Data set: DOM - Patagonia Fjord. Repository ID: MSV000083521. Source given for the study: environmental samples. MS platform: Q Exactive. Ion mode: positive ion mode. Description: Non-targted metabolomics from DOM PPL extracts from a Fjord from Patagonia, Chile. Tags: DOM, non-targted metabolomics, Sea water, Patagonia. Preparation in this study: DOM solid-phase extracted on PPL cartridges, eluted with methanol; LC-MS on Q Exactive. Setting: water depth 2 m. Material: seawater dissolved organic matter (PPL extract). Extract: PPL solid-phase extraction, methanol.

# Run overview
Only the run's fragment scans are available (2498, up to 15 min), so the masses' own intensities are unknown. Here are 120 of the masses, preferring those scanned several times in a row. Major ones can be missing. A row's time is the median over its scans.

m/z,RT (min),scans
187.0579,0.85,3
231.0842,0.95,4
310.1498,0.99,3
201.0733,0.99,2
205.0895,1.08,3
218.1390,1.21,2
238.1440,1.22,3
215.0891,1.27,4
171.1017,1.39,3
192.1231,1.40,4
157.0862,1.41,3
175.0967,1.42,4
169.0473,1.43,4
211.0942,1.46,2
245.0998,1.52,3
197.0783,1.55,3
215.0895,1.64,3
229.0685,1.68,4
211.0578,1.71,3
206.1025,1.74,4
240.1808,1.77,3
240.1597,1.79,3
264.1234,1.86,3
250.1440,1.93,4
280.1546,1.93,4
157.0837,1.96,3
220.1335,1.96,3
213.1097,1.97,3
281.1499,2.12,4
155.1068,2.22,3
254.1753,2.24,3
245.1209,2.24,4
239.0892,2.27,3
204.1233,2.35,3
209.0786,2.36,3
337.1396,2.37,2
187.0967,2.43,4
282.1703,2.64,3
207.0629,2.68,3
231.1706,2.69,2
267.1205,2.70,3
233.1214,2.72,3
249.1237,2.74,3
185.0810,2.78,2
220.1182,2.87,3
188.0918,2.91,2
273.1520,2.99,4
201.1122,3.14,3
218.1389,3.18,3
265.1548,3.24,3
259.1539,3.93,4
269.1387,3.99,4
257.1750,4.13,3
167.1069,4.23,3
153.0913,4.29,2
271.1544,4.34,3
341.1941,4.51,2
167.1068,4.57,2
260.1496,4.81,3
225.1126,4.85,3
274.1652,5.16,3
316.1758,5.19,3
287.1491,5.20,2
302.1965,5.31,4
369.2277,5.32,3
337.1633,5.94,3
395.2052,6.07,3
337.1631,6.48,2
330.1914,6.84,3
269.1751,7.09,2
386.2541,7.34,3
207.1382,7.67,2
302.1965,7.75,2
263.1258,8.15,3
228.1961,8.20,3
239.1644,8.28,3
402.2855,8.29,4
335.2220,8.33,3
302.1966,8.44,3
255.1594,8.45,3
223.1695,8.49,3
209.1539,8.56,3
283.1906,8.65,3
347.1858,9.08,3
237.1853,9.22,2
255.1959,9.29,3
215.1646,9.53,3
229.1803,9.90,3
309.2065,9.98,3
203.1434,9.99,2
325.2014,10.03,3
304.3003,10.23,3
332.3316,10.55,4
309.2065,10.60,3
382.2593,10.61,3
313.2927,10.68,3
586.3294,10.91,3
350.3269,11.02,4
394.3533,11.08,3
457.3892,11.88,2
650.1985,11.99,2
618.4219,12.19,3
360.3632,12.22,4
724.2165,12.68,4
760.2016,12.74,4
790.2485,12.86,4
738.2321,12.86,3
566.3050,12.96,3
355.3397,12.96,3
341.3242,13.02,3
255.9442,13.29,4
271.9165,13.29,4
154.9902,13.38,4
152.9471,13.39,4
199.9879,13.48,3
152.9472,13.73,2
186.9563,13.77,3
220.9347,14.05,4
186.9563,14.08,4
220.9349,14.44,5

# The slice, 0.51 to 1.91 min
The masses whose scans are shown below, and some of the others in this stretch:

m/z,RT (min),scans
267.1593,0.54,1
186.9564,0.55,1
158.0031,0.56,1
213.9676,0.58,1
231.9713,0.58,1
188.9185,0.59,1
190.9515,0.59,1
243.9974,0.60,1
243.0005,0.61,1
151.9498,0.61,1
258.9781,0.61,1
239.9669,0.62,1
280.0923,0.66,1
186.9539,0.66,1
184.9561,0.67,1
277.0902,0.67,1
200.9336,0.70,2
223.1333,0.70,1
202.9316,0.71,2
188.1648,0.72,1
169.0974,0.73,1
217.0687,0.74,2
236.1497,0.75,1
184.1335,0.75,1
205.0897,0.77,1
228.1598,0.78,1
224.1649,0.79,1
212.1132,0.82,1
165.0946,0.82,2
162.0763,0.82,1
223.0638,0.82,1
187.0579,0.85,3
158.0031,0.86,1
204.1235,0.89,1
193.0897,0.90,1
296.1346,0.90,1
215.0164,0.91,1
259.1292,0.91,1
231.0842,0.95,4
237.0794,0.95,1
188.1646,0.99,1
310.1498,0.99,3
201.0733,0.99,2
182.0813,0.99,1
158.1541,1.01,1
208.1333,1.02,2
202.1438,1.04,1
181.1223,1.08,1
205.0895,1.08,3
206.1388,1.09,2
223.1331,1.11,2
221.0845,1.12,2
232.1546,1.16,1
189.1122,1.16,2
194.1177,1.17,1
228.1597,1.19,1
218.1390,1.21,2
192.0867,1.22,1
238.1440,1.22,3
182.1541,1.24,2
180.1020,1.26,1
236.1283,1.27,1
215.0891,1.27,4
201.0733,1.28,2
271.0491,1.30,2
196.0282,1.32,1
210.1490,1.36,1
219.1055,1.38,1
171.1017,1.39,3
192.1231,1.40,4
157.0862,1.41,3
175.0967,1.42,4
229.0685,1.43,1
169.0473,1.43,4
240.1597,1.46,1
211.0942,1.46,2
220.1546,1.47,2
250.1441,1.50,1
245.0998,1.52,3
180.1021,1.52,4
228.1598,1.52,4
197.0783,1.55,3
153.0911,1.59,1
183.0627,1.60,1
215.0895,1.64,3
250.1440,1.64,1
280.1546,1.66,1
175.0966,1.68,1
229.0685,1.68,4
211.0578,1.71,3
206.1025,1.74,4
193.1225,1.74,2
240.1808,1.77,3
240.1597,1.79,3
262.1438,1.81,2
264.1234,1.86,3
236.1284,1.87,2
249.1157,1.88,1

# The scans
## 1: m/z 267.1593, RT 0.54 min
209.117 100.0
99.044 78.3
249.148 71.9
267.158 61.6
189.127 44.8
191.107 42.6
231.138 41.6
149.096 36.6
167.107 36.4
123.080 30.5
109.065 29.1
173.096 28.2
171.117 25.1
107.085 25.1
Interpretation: The ion is C15H23O4+.
Peak assignments:
  267.158 C15H23O4+ precursor
  249.148 C15H21O3+
  231.138 C15H19O2+
  209.117 C12H17O3+
  191.107 C12H15O2+
  189.127 C13H17O+
  173.096 C12H13O+
  171.117 C13H15+
  167.107 C10H15O2+
  109.065 C7H9O+
  107.085 C8H11+
  99.044 C5H7O2+

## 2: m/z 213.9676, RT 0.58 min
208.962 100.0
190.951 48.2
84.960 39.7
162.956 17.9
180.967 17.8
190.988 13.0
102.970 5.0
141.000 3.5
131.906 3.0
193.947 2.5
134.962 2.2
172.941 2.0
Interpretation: Reads as inorganic or metal-containing ion.

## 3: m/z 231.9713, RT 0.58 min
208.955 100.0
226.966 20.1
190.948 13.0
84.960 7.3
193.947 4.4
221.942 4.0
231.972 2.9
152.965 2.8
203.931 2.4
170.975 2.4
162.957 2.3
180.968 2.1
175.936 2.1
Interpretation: Reads as inorganic or metal-containing ion.

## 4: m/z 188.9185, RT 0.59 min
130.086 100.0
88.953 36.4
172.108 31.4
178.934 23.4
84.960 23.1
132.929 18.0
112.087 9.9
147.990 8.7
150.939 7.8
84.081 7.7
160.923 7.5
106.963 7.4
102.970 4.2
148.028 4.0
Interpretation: No confident formula. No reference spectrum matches.

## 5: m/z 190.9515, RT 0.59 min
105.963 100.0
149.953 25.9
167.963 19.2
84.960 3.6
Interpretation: Reads as inorganic or metal-containing ion.

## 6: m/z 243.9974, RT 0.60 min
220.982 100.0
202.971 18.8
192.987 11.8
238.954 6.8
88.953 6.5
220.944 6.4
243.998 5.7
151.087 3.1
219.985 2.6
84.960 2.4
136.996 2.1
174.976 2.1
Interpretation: Reads as inorganic or metal-containing ion.

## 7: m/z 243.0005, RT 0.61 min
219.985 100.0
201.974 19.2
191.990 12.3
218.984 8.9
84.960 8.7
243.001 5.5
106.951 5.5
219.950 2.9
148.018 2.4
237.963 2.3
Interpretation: Reads as inorganic or metal-containing ion.

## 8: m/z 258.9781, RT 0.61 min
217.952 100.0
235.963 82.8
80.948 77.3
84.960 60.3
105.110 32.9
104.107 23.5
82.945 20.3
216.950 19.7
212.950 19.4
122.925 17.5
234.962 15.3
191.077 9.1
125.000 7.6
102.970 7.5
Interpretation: Reads as inorganic or metal-containing ion.

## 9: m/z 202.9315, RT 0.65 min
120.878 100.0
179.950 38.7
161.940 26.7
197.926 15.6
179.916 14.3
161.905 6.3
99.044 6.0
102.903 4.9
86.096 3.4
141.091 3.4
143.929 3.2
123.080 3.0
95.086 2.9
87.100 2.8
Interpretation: Reads as inorganic or metal-containing ion.

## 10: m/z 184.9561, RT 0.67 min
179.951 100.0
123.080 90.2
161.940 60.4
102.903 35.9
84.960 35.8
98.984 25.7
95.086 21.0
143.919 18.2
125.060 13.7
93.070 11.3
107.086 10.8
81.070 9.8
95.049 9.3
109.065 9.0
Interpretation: No confident formula. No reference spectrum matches.

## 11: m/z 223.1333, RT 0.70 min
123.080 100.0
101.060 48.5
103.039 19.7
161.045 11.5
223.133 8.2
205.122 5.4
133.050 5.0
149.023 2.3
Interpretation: The ion is C13H19O3+.
Peak assignments:
  223.133 C13H19O3+ precursor
  205.122 C13H17O2+
  103.039 C4H7O3+
  101.060 C5H9O2+

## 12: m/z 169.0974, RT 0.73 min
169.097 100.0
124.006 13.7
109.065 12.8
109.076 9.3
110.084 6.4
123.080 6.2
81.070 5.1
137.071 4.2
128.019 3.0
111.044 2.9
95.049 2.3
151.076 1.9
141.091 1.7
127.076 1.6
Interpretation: C8H13N2O2+; most likely C8H12N2O2 as [M+H]+. No structure assigned.
Peak assignments:
  169.097 C8H13N2O2+ precursor
  137.071 C7H9N2O+
  127.076 C7H11O2+
  111.044 C6H7O2+
  109.076 C6H9N2+
  109.065 C7H9O+
  95.049 C6H7O+
  81.070 C6H9+

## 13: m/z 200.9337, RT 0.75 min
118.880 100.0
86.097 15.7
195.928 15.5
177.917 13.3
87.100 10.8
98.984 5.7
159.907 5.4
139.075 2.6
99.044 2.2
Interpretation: Reads as inorganic or metal-containing ion.

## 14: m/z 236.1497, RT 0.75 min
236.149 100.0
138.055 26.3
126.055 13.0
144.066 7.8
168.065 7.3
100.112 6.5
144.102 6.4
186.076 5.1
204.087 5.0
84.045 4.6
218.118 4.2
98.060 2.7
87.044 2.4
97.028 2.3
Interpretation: Ion formula probably C10H22NO5+. The call may need more than this one scan.
Peak assignments:
  236.149 C10H22NO5+ precursor
  144.102 C7H14NO2+
  138.055 C7H8NO2+
  126.055 C6H8NO2+
  100.112 C6H14N+
  98.060 C5H8NO+
  97.028 C5H5O2+
  87.044 C4H7O2+
  84.045 C4H6NO+

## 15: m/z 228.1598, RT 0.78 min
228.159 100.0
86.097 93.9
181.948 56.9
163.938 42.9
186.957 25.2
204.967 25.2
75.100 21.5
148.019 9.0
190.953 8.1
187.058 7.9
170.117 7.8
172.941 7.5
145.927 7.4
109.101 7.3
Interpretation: The ion is C12H22NO3+. A better scan would help confirm this.

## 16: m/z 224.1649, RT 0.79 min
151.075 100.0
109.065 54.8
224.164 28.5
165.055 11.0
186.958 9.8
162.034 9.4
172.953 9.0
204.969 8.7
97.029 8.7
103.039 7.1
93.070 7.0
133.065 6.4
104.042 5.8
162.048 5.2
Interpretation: The ion is C13H22NO2+.
Peak assignments:
  224.164 C13H22NO2+ precursor
  151.075 C9H11O2+
  109.065 C7H9O+
  97.029 C5H5O2+
  93.070 C7H9+

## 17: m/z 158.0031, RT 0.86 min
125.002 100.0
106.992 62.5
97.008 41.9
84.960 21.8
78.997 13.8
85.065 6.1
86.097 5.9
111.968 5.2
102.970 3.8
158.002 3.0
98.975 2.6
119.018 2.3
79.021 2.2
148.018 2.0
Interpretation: Reads as calcium adduct ion (CaC6H4N3+).

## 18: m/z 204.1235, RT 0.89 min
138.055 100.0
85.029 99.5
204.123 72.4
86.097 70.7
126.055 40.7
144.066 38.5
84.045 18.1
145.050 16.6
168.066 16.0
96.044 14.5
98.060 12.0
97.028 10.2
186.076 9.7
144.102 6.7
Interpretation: The ion is C9H18NO4+.
Peak assignments:
  204.123 C9H18NO4+ precursor
  145.050 C6H9O4+
  144.102 C7H14NO2+
  144.066 C6H10NO3+
  138.055 C7H8NO2+
  126.055 C6H8NO2+
  98.060 C5H8NO+
  97.028 C5H5O2+
  96.044 C5H6NO+
  86.097 C5H12N+
  85.029 C4H5O2+
  84.045 C4H6NO+

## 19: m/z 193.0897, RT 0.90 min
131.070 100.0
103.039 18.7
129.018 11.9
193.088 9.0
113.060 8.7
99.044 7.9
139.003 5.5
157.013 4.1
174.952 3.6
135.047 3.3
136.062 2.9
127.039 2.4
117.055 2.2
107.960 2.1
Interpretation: C8H17O3S+; most likely C8H17O3S as [M]+. No structure assigned.
Structure candidates for C8H17O3S [M]+, most likely first:
  COC(=O)CC(O)CC[S+](C)C (in silico): 0.14
  none of these: 0.86
Peak assignments:
  193.088 C8H17O3S+ precursor
  131.070 C6H11O3+
  113.060 C6H9O2+
  103.039 C4H7O3+
  99.044 C5H7O2+

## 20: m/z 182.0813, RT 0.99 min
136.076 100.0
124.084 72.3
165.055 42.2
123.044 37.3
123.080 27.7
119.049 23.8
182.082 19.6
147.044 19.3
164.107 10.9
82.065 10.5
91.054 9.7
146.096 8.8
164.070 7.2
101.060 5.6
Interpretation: Likely Tyrosine, NC(Cc1ccc(O)cc1)C(=O)O (C9H11NO3, [M+H]+).
Structure candidates for C9H11NO3 [M+H]+, most likely first:
  Tyrosine, NC(Cc1ccc(O)cc1)C(=O)O: 0.77
  o-Tyrosine, NC(Cc1ccccc1O)C(=O)O: 0.03
  none of these: 0.20
Peak assignments:
  182.082 C9H12NO3+ precursor
  165.055 C9H9O3+
  164.070 C9H10NO2+
  147.044 C9H7O2+
  136.076 C8H10NO+ tyrosine immonium
  123.044 C7H7O2+
  119.049 C8H7O+
  101.060 C5H9O2+
  91.054 C7H7+ benzyl/tropylium
  82.065 C5H8N+

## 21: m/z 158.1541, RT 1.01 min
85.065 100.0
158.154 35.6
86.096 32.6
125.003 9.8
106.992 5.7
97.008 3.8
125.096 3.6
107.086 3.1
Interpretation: C9H20NO+; most likely C9H19NO as [M+H]+. No structure assigned.
Structure candidates for C9H19NO [M+H]+, most likely first:
  5-(diethylamino)pentan-2-one, CCN(CC)CCCC(C)=O: 0.24
  none of these: 0.76
Peak assignments:
  158.154 C9H20NO+ precursor
  86.096 C5H12N+
  85.065 C5H9O+

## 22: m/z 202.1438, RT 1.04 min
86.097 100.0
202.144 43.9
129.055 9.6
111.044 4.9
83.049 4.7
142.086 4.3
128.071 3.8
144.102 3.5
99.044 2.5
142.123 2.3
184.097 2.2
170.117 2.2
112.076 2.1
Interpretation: The ion is C10H20NO3+. Class: Carboxylic acids and derivatives.
Peak assignments:
  202.144 C10H20NO3+ precursor
  142.086 C7H12NO2+
  129.055 C6H9O3+
  111.044 C6H7O2+
  86.097 C5H12N+
  83.049 C5H7O+

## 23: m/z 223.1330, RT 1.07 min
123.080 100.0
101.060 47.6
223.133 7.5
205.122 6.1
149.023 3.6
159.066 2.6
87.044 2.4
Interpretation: The ion is C13H19O3+.
Peak assignments:
  223.133 C13H19O3+ precursor
  205.122 C13H17O2+
  101.060 C5H9O2+

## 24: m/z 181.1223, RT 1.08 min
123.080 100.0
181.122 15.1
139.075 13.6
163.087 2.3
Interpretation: C11H17O2+; most likely C11H16O2 as [M+H]+. No structure assigned.
Structure candidates for C11H16O2 [M+H]+, most likely first:
  3,4,4-trimethyl-5-(2-oxopropyl)cyclopent-2-en-1-one, CC(=O)CC1C(=O)C=C(C)C1(C)C: 0.07
  3-methyl-2-(3-oxobutyl)cyclohex-2-en-1-one, CC(=O)CCC1=C(C)CCCC1=O: 0.06
  none of these: 0.87
Peak assignments:
  181.122 C11H17O2+ precursor
  139.075 C8H11O2+

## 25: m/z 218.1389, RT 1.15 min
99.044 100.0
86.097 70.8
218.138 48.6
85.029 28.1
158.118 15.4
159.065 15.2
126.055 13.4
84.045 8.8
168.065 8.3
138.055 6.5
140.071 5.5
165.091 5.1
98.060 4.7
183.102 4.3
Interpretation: The ion is C10H20NO4+.
Structure candidates for C10H20NO4 [M]+, most likely first:
  [(2R)-2-acetyloxy-4-methoxy-4-oxobutyl]-trimethylazanium, COC(=O)CC(C[N+](C)(C)C)OC(C)=O: 0.10
  none of these: 0.90
Peak assignments:
  218.138 C10H20NO4+ precursor
  183.102 C10H15O3+
  165.091 C10H13O2+
  159.065 C7H11O4+
  158.118 C8H16NO2+
  140.071 C7H10NO2+
  138.055 C7H8NO2+
  99.044 C5H7O2+
  98.060 C5H8NO+
  86.097 C5H12N+
  85.029 C4H5O2+
  84.045 C4H6NO+

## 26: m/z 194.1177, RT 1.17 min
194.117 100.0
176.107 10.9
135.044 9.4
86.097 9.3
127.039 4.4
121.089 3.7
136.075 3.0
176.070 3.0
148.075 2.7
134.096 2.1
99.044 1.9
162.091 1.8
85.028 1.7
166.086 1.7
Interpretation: Best formula C11H15NO2 as [M+H]+; not identified further.
Peak assignments:
  194.117 C11H16NO2+ precursor
  176.107 C11H14NO+
  166.086 C9H12NO2+
  162.091 C10H12NO+
  148.075 C9H10NO+
  136.075 C8H10NO+
  135.044 C8H7O2+
  134.096 C9H12N+
  99.044 C5H7O2+
  86.097 C5H12N+
  85.028 C4H5O2+

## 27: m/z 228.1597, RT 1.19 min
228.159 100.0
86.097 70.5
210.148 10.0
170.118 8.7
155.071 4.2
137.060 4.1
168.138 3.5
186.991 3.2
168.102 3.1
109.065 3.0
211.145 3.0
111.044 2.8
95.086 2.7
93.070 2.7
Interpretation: C12H22NO3+; most likely C12H21NO3 as [M+H]+. No structure assigned.
Peak assignments:
  228.159 C12H22NO3+ precursor
  210.148 C12H20NO2+
  170.118 C9H16NO2+
  168.138 C10H18NO+
  168.102 C9H14NO2+
  155.071 C8H11O3+
  111.044 C6H7O2+
  109.065 C7H9O+
  86.097 C5H12N+

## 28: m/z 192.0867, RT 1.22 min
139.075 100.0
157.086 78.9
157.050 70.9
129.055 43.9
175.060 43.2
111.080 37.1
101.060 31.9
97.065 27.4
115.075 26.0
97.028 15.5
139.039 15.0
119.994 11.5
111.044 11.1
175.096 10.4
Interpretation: C7H14NO5+; most likely C7H10O5 as [M+NH4]+. No structure assigned.
Peak assignments:
  175.060 C7H11O5+
  157.050 C7H9O4+
  139.039 C7H7O3+
  129.055 C6H9O3+
  115.075 C6H11O2+
  111.044 C6H7O2+
  101.060 C5H9O2+
  97.065 C6H9O+
  97.028 C5H5O2+

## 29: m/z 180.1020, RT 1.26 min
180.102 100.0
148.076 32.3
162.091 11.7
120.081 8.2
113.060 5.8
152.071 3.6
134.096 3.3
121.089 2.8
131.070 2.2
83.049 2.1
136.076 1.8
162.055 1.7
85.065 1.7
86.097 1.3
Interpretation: C10H14NO2+; most likely C10H13NO2 as [M+H]+. No structure assigned.
Peak assignments:
  180.102 C10H14NO2+ precursor
  162.091 C10H12NO+
  152.071 C8H10NO2+
  148.076 C9H10NO+
  136.076 C8H10NO+
  134.096 C9H12N+
  120.081 C8H10N+
  113.060 C6H9O2+
  85.065 C5H9O+
  83.049 C5H7O+

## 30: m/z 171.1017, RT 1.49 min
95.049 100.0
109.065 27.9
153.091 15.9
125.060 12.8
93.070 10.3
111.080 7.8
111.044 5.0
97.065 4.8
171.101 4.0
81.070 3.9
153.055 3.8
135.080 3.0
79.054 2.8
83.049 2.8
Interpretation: The ion is C9H15O3+.
Peak assignments:
  171.101 C9H15O3+ precursor
  153.091 C9H13O2+
  125.060 C7H9O2+
  111.080 C7H11O+
  111.044 C6H7O2+
  109.065 C7H9O+
  97.065 C6H9O+
  95.049 C6H7O+
  93.070 C7H9+

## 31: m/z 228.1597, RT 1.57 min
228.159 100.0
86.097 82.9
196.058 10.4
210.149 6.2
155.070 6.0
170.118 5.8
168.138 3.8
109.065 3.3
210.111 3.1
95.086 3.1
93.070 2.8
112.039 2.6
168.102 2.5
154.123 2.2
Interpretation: C12H22NO3+; most likely C12H21NO3 as [M+H]+. No structure assigned.
Peak assignments:
  228.159 C12H22NO3+ precursor
  210.149 C12H20NO2+
  170.118 C9H16NO2+
  168.138 C10H18NO+
  155.070 C8H11O3+
  86.097 C5H12N+

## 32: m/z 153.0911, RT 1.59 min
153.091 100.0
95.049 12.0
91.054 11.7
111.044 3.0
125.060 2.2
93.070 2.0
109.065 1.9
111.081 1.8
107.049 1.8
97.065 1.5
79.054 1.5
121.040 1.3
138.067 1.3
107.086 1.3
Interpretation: The ion is C9H13O2+.
Peak assignments:
  153.091 C9H13O2+ precursor
  138.067 C8H10O2+•
  125.060 C7H9O2+
  111.081 C7H11O+
  111.044 C6H7O2+
  109.065 C7H9O+
  107.086 C8H11+
  107.049 C7H7O+
  97.065 C6H9O+
  95.049 C6H7O+
  93.070 C7H9+
  91.054 C7H7+
  79.054 C6H7+

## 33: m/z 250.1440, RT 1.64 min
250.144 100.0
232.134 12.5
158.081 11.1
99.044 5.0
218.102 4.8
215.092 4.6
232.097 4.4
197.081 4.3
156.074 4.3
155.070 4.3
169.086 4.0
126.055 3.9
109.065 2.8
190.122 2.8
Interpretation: The ion is C14H20NO3+.
Peak assignments:
  250.144 C14H20NO3+ precursor
  232.134 C14H18NO2+
  190.122 C12H16NO+
  169.086 C9H13O3+
  158.081 C7H12NO3+
  155.070 C8H11O3+
  126.055 C6H8NO2+
  109.065 C7H9O+
  99.044 C5H7O2+

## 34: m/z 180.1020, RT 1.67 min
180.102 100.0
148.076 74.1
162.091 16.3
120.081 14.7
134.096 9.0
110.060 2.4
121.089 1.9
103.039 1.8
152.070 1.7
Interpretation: The ion is C10H14NO2+.
Peak assignments:
  180.102 C10H14NO2+ precursor
  162.091 C10H12NO+
  148.076 C9H10NO+
  134.096 C9H12N+
  120.081 C8H10N+

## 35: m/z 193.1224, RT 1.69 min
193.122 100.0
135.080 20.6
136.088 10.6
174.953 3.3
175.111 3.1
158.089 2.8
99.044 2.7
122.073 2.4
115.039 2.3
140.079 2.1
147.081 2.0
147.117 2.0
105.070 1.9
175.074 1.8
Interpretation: The ion is C12H17O2+.
Peak assignments:
  193.122 C12H17O2+ precursor
  175.111 C12H15O+
  147.117 C11H15+
  147.081 C10H11O+
  136.088 C9H12O+•
  122.073 C8H10O+•
  105.070 C8H9+
  99.044 C5H7O2+

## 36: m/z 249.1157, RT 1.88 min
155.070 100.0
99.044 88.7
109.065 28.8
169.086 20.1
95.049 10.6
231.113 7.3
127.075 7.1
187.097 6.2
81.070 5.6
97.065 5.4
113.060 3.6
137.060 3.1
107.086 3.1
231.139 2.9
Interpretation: Ranked ion formulas (unconfirmed): C11H21O4S+ 0.70. If right, neutral C11H20O4S, [M+H]+. Assuming C11H21O4S+: fragment formulas: 187.097 C9H15O4+, 169.086 C9H13O3+, 155.070 C8H11O3+, 127.075 C7H11O2+, 109.065 C7H9O+, 99.044 C5H7O2+, 97.065 C6H9O+, 95.049 C6H7O+, 81.070 C6H9+. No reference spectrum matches.

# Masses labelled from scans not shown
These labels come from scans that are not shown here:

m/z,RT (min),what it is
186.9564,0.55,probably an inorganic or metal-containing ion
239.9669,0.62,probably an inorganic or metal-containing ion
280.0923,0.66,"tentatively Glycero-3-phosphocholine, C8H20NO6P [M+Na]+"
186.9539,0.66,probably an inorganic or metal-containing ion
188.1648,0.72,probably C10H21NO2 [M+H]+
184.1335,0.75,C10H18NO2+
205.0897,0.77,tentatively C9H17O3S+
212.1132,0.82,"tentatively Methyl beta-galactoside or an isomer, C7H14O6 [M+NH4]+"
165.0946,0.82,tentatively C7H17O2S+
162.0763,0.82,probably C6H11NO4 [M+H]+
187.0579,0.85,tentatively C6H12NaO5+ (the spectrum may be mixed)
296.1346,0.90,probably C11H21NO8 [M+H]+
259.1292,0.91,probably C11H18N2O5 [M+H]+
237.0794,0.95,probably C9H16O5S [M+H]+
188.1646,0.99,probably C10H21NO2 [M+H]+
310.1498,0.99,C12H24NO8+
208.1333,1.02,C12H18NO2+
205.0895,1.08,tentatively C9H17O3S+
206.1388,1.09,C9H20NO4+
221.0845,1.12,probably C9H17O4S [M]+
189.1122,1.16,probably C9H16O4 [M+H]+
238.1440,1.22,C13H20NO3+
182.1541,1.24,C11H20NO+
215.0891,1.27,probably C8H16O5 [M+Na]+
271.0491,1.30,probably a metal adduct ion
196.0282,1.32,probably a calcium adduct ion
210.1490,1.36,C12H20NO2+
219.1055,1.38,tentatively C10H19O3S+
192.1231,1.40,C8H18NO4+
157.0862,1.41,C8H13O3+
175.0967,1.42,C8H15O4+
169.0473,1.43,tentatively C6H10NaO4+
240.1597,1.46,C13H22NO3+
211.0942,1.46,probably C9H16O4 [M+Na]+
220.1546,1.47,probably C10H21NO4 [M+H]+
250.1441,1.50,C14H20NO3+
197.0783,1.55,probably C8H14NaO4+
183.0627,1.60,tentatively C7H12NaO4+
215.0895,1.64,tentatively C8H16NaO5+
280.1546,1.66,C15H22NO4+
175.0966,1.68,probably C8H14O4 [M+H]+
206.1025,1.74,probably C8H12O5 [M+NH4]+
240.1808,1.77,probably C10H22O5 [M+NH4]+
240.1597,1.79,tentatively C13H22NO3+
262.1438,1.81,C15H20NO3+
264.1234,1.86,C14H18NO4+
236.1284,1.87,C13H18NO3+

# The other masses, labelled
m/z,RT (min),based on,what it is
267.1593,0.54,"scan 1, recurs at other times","C15H23O4+ (perhaps background, or a peak's tail)"
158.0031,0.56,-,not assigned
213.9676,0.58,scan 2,probably an inorganic or metal-containing ion
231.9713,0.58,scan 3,probably an inorganic or metal-containing ion
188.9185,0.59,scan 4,not assigned
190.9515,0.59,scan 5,probably an inorganic or metal-containing ion
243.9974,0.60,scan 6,probably an inorganic or metal-containing ion
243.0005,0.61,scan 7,probably an inorganic or metal-containing ion
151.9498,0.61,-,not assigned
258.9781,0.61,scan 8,probably an inorganic or metal-containing ion
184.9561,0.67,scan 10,not assigned
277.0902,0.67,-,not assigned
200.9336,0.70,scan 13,probably an inorganic or metal-containing ion
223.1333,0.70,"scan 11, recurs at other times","C13H19O3+ (perhaps background, or a peak's tail)"
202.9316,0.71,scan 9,probably an inorganic or metal-containing ion
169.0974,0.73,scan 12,probably C8H12N2O2 [M+H]+
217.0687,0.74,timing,probably [M+Na]+ of the molecule that gives 212.1132 (tentatively Methyl beta-galactoside or an isomer)
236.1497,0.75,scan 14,tentatively C10H22NO5+
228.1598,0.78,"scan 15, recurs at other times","probably C12H22NO3+ (perhaps background, or a peak's tail)"
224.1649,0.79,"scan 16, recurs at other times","C13H22NO2+ (perhaps background, or a peak's tail)"
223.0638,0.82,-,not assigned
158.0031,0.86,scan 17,probably a calcium adduct ion
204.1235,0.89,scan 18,C9H18NO4+
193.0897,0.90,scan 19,probably C8H17O3S [M]+
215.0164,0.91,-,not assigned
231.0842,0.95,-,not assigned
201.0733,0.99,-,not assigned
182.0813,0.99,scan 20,"likely Tyrosine, C9H11NO3 [M+H]+"
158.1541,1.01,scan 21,probably C9H19NO [M+H]+
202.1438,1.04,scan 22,C10H20NO3+
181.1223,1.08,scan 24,probably C11H16O2 [M+H]+
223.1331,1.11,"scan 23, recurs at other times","C13H19O3+ (perhaps background, or a peak's tail)"
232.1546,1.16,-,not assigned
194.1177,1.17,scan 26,probably C11H15NO2 [M+H]+
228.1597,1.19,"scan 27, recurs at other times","probably C12H21NO3 [M+H]+ (perhaps background, or a peak's tail)"
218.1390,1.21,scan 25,C10H20NO4+
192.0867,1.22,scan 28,probably C7H10O5 [M+NH4]+
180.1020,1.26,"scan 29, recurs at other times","probably C10H13NO2 [M+H]+ (perhaps background, or a peak's tail)"
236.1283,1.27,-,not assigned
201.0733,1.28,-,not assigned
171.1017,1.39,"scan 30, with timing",probably [M+H-H2O]+ of the molecule that gives 211.0942 (C9H16O4)
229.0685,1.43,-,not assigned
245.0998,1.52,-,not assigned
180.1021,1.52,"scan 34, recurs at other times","C10H14NO2+ (perhaps background, or a peak's tail)"
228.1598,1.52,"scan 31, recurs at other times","probably C12H21NO3 [M+H]+ (perhaps background, or a peak's tail)"
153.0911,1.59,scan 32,C9H13O2+
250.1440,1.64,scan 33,C14H20NO3+
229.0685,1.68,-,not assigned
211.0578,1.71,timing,probably [M+Na]+ of the molecule that gives 206.1025 (C8H12O5)
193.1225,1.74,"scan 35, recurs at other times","C12H17O2+ (perhaps background, or a peak's tail)"
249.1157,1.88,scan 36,not assigned

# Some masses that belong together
- At 0.82 min, 2 masses probably come from one molecule, tentatively Methyl beta-galactoside or an isomer (C7H14O6): 212.1132 [M+NH4]+ and 217.0687 [M+Na]+.
- At 1.46 min, 2 masses probably come from one molecule, C9H16O4: 211.0942 [M+Na]+ and 171.1017 [M+H-H2O]+.
- At 1.74 min, 2 masses probably come from one molecule, C8H12O5: 206.1025 [M+NH4]+ and 211.0578 [M+Na]+.